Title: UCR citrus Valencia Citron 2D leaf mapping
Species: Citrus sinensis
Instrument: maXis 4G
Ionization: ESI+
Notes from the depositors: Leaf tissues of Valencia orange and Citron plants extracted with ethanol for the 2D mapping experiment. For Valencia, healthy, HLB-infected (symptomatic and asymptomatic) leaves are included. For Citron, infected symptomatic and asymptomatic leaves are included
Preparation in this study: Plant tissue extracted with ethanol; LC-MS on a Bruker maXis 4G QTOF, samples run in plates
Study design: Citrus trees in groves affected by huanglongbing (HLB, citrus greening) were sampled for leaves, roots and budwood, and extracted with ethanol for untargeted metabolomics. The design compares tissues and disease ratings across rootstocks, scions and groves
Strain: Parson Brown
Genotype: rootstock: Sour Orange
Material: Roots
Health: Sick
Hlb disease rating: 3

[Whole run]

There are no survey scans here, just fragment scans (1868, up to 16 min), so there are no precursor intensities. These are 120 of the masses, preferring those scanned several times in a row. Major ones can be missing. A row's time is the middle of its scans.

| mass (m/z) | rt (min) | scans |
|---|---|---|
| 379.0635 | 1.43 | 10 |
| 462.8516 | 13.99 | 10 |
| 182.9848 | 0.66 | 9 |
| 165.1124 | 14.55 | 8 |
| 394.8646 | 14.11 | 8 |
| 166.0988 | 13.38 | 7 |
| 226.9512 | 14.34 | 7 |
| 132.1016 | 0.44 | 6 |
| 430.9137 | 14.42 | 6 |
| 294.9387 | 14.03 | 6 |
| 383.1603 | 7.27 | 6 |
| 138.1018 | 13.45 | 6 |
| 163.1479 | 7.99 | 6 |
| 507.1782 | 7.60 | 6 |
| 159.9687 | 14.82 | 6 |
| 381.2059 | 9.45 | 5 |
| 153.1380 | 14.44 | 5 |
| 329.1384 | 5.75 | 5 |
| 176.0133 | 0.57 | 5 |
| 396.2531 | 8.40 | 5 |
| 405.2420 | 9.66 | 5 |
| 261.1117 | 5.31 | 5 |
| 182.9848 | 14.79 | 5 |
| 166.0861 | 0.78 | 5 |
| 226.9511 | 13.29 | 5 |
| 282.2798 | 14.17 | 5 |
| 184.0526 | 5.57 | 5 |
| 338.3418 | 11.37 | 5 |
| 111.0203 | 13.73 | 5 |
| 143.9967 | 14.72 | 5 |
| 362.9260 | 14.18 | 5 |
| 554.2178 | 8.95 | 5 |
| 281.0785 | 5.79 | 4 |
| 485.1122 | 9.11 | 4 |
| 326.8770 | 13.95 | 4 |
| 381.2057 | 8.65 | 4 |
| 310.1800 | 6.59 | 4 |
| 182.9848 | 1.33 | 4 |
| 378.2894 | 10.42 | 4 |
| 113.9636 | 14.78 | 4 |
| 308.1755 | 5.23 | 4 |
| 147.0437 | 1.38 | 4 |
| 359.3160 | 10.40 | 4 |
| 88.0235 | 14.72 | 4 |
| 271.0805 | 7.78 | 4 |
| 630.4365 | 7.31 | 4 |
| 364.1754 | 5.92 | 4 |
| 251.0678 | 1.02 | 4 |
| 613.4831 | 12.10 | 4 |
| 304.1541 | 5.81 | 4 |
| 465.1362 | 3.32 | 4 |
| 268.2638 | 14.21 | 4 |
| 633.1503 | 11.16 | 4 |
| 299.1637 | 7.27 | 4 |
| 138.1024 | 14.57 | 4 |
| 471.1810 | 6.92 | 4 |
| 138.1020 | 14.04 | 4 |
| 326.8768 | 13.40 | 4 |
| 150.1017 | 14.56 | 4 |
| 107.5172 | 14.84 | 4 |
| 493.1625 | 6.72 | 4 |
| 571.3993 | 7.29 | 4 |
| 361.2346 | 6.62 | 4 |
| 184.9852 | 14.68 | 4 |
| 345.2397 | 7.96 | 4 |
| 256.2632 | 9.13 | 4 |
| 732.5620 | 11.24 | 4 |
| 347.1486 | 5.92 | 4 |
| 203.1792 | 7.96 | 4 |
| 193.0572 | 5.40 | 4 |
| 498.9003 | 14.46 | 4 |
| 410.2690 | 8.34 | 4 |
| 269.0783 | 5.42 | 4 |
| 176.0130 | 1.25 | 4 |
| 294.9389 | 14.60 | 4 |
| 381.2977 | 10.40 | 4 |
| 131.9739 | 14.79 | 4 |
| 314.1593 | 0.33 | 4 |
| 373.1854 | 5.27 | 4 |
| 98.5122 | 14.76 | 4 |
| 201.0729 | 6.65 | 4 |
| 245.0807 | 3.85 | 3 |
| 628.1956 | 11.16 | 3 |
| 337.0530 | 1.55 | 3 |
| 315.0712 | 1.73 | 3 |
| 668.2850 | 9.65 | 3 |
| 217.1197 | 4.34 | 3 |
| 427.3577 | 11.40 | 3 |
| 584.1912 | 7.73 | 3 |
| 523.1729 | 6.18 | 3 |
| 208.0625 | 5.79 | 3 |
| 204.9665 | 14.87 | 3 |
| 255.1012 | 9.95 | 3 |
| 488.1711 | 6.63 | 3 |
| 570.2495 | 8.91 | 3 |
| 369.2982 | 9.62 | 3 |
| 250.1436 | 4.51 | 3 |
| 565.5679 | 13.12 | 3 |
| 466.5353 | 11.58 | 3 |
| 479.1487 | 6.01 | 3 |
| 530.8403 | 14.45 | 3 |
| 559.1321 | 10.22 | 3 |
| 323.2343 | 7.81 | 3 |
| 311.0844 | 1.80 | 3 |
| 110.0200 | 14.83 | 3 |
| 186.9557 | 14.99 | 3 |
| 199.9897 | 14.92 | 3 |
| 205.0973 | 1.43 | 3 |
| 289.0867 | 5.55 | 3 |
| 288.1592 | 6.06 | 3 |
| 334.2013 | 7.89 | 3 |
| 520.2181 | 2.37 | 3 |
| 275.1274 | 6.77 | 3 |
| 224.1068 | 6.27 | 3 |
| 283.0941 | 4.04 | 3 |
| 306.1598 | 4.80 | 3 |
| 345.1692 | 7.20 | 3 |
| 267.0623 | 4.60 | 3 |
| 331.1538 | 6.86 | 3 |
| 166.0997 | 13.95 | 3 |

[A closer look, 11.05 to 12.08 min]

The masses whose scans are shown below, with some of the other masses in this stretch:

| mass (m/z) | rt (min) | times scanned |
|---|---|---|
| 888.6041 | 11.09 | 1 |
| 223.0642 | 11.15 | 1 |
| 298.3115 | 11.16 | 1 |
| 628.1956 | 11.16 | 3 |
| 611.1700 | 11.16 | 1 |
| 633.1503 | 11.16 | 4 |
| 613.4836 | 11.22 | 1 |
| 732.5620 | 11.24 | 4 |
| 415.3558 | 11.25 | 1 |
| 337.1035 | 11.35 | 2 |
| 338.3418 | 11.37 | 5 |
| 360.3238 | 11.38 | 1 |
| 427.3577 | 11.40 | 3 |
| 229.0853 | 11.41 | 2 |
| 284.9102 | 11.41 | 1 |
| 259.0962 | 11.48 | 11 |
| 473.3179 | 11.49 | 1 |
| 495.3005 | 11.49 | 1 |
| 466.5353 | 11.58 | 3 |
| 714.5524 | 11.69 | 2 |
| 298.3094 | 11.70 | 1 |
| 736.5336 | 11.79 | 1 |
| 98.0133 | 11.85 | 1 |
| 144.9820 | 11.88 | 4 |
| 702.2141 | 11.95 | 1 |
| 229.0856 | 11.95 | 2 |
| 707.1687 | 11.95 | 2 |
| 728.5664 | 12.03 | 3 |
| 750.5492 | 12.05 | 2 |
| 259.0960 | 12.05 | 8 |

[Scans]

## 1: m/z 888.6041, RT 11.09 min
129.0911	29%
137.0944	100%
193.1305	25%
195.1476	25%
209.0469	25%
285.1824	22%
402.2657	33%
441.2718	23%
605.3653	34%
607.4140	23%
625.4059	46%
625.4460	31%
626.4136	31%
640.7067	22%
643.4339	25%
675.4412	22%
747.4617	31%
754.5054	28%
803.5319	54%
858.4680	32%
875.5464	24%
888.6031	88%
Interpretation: Tentative composition C47H86NO14+.
Assigned peaks:
129.0911 C7H13O2+
285.1824 C19H25O2+
402.2657 C24H36NO4+
625.4460 C32H65O11+
626.4136 C30H60NO12+
754.5054 C41H72NO11+
803.5319 C46H75O11+
888.6031 C47H86NO14+ (precursor)

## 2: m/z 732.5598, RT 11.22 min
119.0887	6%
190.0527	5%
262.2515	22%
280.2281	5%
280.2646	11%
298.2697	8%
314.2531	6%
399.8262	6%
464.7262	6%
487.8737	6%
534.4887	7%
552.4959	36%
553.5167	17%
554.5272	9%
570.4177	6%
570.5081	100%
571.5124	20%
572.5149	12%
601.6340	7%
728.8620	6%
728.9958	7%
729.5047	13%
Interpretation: Likely the lipid HexCer 34:1;O4 (C40H77NO10, [M+H]+).
Assigned peaks:
262.2515 C18H32N+
280.2281 C17H30NO2+
280.2646 C18H34NO+
534.4887 C34H64NO3+
552.4959 C34H66NO4+
553.5167 C35H69O4+
554.5272 C38H68NO+
570.4177 C28H60NO10+
570.5081 C34H68NO5+

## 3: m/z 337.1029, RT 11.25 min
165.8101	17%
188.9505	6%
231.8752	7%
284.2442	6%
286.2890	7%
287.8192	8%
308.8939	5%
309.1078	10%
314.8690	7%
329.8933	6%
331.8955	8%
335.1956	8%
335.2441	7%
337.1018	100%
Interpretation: Tentative composition C18H18NaO5+. This scan alone may not settle the call.

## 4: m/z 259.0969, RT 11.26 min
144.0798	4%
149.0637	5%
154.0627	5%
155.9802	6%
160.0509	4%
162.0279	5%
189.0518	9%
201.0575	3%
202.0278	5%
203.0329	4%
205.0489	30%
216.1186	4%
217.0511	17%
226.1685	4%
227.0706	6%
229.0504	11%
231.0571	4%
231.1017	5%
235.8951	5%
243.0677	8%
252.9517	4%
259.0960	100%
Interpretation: Ion formula C15H15O4+; adduct and structure open.

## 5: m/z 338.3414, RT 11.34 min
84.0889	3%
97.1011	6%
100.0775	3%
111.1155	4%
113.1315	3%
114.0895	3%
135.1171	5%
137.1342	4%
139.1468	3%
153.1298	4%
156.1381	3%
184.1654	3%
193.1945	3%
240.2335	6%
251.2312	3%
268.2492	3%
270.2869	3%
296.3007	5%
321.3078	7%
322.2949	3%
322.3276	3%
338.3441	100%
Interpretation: Ion formula C22H44NO+; adduct and structure open. This scan alone may not settle the call.

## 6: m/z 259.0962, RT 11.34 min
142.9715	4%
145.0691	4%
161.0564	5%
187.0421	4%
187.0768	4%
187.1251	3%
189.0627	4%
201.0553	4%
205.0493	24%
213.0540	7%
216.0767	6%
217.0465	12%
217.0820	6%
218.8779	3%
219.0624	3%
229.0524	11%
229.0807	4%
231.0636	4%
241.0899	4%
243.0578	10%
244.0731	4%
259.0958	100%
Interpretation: Ion C15H15O4+, likely [M+H]+ of C15H14O4; structure open.

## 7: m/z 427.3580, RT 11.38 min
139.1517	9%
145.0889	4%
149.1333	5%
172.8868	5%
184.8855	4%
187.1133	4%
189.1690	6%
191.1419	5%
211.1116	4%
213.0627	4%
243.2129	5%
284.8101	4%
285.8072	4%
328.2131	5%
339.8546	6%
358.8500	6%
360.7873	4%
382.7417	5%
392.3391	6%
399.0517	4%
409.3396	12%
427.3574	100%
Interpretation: Tentative composition C29H47O2+. This scan alone may not settle the call.

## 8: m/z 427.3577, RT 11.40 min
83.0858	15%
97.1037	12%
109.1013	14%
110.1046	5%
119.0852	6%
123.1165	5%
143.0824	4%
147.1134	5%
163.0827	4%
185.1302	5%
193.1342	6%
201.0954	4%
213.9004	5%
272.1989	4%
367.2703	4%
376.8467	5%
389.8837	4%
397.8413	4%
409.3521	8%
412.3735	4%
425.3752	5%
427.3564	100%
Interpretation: Tentative composition C29H47O2+.

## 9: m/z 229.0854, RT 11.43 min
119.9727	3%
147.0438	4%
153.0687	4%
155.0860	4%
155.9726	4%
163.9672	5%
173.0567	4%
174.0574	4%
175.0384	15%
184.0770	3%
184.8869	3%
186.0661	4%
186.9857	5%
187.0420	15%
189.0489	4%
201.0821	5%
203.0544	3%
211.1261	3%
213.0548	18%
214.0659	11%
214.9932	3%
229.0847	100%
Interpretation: Ion C14H13O3+, likely [M+H]+ of C14H12O3; structure open.

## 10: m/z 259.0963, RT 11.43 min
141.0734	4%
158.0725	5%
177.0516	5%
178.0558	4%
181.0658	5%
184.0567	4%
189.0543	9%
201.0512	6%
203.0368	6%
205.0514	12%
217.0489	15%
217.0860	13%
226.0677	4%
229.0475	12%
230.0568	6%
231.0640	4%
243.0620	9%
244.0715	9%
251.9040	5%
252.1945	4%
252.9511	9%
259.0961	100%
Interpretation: Ion formula C15H15O4+; adduct and structure open.

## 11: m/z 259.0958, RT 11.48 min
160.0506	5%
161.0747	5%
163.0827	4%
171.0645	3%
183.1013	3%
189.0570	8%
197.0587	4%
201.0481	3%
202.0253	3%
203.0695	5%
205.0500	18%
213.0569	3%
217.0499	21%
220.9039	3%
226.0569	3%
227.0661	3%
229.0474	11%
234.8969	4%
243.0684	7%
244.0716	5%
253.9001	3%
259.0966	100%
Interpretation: Ion C15H15O4+, likely [M+H]+ of C15H14O4; structure open.
Assigned peaks:
171.0645 C8H11O4+
197.0587 C13H9O2+
203.0695 C12H11O3+
205.0500 C11H9O4+
217.0499 C12H9O4+
229.0474 C13H9O4+
259.0966 C15H15O4+ (precursor)
Candidates for C15H14O4 [M+H]+, with the chance of each:
Ptaeroxylin, CC1=CCc2c(cc3oc(C)cc(=O)c3c2O)OC1: 0.31
CC1=CCc2c(cc(O)c3c(=O)cc(C)oc23)OC1: 0.07
none of these: 0.62

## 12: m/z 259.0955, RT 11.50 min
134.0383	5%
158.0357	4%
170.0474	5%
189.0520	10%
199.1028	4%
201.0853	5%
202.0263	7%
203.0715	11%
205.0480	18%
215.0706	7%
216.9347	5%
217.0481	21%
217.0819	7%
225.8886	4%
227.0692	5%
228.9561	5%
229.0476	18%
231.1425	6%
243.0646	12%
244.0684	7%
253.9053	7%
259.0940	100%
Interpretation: Tentative composition C15H15O4+.

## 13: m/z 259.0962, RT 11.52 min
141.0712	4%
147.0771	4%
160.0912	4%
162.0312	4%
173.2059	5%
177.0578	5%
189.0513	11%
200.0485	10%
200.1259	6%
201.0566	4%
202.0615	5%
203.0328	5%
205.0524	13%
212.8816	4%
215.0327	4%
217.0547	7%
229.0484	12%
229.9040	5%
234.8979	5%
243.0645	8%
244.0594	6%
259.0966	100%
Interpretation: Ion C15H15O4+, likely [M+H]+ of C15H14O4; structure open.

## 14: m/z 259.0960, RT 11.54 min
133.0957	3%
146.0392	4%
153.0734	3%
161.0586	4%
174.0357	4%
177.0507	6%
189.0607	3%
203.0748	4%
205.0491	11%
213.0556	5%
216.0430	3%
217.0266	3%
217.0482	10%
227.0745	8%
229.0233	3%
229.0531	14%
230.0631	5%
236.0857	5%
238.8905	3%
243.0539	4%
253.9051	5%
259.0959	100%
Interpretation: Tentative composition C15H15O4+.

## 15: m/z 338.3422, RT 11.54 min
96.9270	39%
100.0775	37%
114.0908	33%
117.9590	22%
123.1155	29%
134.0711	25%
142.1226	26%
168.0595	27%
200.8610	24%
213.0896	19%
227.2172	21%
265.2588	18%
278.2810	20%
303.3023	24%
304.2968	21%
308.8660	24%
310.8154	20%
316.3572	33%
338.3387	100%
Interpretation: Ion formula C22H44NO+; adduct and structure open. This scan alone may not settle the call.

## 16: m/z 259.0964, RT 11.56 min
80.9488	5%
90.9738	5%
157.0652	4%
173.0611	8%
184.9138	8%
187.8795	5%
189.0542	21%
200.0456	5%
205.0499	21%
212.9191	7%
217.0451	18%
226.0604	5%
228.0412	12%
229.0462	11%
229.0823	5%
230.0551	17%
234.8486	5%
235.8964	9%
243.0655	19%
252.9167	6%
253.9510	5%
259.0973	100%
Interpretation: Ion C15H15O4+, likely [M+H]+ of C15H14O4; structure open.

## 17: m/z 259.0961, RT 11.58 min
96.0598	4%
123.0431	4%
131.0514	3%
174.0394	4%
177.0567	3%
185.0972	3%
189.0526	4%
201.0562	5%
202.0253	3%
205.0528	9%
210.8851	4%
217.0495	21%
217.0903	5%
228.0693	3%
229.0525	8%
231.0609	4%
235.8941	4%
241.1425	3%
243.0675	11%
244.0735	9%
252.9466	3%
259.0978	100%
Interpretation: Ion C15H15O4+, likely [M+H]+ of C15H14O4; structure open.

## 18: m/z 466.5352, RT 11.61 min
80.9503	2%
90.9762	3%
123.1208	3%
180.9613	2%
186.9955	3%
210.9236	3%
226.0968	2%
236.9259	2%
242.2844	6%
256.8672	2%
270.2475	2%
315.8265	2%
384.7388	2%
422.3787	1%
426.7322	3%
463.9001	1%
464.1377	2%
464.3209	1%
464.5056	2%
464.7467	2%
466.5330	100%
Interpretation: Tentative composition C32H68N+.

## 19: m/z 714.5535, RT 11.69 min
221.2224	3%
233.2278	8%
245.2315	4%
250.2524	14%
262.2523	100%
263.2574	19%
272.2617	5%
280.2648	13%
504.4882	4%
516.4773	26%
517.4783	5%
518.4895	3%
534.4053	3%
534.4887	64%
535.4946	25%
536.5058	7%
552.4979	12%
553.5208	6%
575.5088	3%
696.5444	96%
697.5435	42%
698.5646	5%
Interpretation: Tentatively the lipid HexCer 34:2;O3 (C40H75NO9, [M+H]+).
Assigned peaks:
233.2278 C17H29+
250.2524 C17H32N+
262.2523 C18H32N+
280.2648 C18H34NO+
516.4773 C34H62NO2+
534.4887 C34H64NO3+
536.5058 C34H66NO3+
552.4979 C34H66NO4+
553.5208 C35H69O4+
696.5444 C40H74NO8+

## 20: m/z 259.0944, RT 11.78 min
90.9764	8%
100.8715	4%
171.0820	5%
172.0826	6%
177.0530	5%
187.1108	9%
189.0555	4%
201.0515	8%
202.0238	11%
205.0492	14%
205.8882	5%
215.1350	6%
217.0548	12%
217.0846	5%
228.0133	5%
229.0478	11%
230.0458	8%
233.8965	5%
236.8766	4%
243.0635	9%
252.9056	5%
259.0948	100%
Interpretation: Tentative composition C15H15O4+. This scan alone may not settle the call.

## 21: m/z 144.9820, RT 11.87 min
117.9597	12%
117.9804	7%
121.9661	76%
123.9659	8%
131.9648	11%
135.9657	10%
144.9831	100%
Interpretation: Likely inorganic or metal-containing ion.

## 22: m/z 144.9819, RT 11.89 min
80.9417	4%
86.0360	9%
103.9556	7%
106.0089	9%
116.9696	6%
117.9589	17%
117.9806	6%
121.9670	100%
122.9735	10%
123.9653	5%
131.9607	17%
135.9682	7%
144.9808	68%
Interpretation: Likely inorganic or metal-containing ion.

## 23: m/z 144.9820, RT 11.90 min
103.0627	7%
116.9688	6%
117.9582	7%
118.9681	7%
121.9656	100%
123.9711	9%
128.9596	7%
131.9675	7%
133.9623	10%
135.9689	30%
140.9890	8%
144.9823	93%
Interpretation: Tentative composition C2H7ClO3P+. This scan alone may not settle the call. Much of the strong signal is not assigned to this ion.

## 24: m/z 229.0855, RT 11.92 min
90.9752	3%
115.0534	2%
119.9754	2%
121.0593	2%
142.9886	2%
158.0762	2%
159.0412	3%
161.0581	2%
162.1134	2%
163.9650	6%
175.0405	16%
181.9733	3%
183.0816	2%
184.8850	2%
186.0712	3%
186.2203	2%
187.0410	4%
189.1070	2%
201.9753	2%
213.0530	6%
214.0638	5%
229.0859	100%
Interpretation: Ion C14H13O3+, likely [M+H]+ of C14H12O3; structure open.

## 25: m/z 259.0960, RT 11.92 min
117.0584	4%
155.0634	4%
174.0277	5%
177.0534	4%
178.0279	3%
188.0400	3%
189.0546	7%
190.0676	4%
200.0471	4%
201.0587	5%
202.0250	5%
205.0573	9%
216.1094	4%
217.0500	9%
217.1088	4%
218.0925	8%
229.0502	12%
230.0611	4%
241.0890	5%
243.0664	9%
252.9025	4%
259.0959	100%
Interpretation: Ion formula C15H15O4+; adduct and structure open.

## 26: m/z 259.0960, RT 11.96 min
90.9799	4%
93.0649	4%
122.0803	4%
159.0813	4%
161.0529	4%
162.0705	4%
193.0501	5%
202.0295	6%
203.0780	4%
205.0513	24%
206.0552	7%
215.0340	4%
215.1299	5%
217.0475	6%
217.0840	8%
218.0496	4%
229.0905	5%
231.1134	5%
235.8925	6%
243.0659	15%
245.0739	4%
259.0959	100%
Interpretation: Tentative composition C15H15O4+.

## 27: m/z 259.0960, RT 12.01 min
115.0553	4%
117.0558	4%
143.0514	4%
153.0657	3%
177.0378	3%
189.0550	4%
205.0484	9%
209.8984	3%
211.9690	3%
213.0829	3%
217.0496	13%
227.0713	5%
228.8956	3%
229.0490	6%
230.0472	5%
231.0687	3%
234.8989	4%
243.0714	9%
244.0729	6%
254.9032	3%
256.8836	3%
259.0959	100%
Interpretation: Ion C15H15O4+, likely [M+H]+ of C15H14O4; structure open.

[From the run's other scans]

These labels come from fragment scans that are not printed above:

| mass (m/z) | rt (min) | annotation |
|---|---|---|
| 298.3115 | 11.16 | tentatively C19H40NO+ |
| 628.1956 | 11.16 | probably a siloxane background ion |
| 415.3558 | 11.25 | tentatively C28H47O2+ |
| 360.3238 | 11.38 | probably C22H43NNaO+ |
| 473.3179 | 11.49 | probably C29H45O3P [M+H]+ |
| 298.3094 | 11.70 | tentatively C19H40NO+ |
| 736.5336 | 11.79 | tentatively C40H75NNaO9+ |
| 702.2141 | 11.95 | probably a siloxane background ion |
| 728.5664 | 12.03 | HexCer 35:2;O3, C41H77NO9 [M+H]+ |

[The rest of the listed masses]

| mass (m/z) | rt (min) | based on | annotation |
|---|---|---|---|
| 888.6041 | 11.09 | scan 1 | tentatively C47H86NO14+ |
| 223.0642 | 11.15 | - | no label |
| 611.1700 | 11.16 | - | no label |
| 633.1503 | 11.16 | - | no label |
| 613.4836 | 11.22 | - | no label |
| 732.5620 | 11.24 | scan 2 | likely HexCer 34:1;O4, C40H77NO10 [M+H]+ |
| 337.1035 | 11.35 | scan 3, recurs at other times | tentatively C18H18NaO5+ (perhaps background, or a peak's tail) |
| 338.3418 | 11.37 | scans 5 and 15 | probably C22H44NO+ |
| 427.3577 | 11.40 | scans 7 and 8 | tentatively C29H47O2+ |
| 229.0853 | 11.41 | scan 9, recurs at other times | probably C14H12O3 [M+H]+ (perhaps background, or a peak's tail) |
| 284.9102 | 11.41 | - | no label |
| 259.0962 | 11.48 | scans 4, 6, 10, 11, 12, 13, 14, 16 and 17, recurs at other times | probably C15H14O4 [M+H]+ (perhaps background, or a peak's tail) |
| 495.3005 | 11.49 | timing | probably [M+Na]+ of the molecule that gives 473.3179 (C29H45O3P) |
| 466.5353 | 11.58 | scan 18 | tentatively C32H68N+ |
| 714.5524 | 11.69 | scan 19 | tentatively HexCer 34:2;O3, C40H75NO9 [M+H]+ |
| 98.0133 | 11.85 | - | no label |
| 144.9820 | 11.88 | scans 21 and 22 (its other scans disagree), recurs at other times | probably an inorganic or metal-containing ion (perhaps background, or a peak's tail) |
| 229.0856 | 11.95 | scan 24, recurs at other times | probably C14H12O3 [M+H]+ (perhaps background, or a peak's tail) |
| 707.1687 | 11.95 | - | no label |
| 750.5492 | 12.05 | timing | probably [M+Na]+ of the molecule that gives 728.5664 (HexCer 35:2;O3) |
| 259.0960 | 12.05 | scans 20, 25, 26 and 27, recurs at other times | probably C15H14O4 [M+H]+ (perhaps background, or a peak's tail) |

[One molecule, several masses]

- At 11.49 min, 2 masses probably come from one molecule, C29H45O3P: 473.3179 [M+H]+ and 495.3005 [M+Na]+.
- At 12.03 min, 2 masses probably come from one molecule, HexCer 35:2;O3 (C41H77NO9): 728.5664 [M+H]+ and 750.5492 [M+Na]+.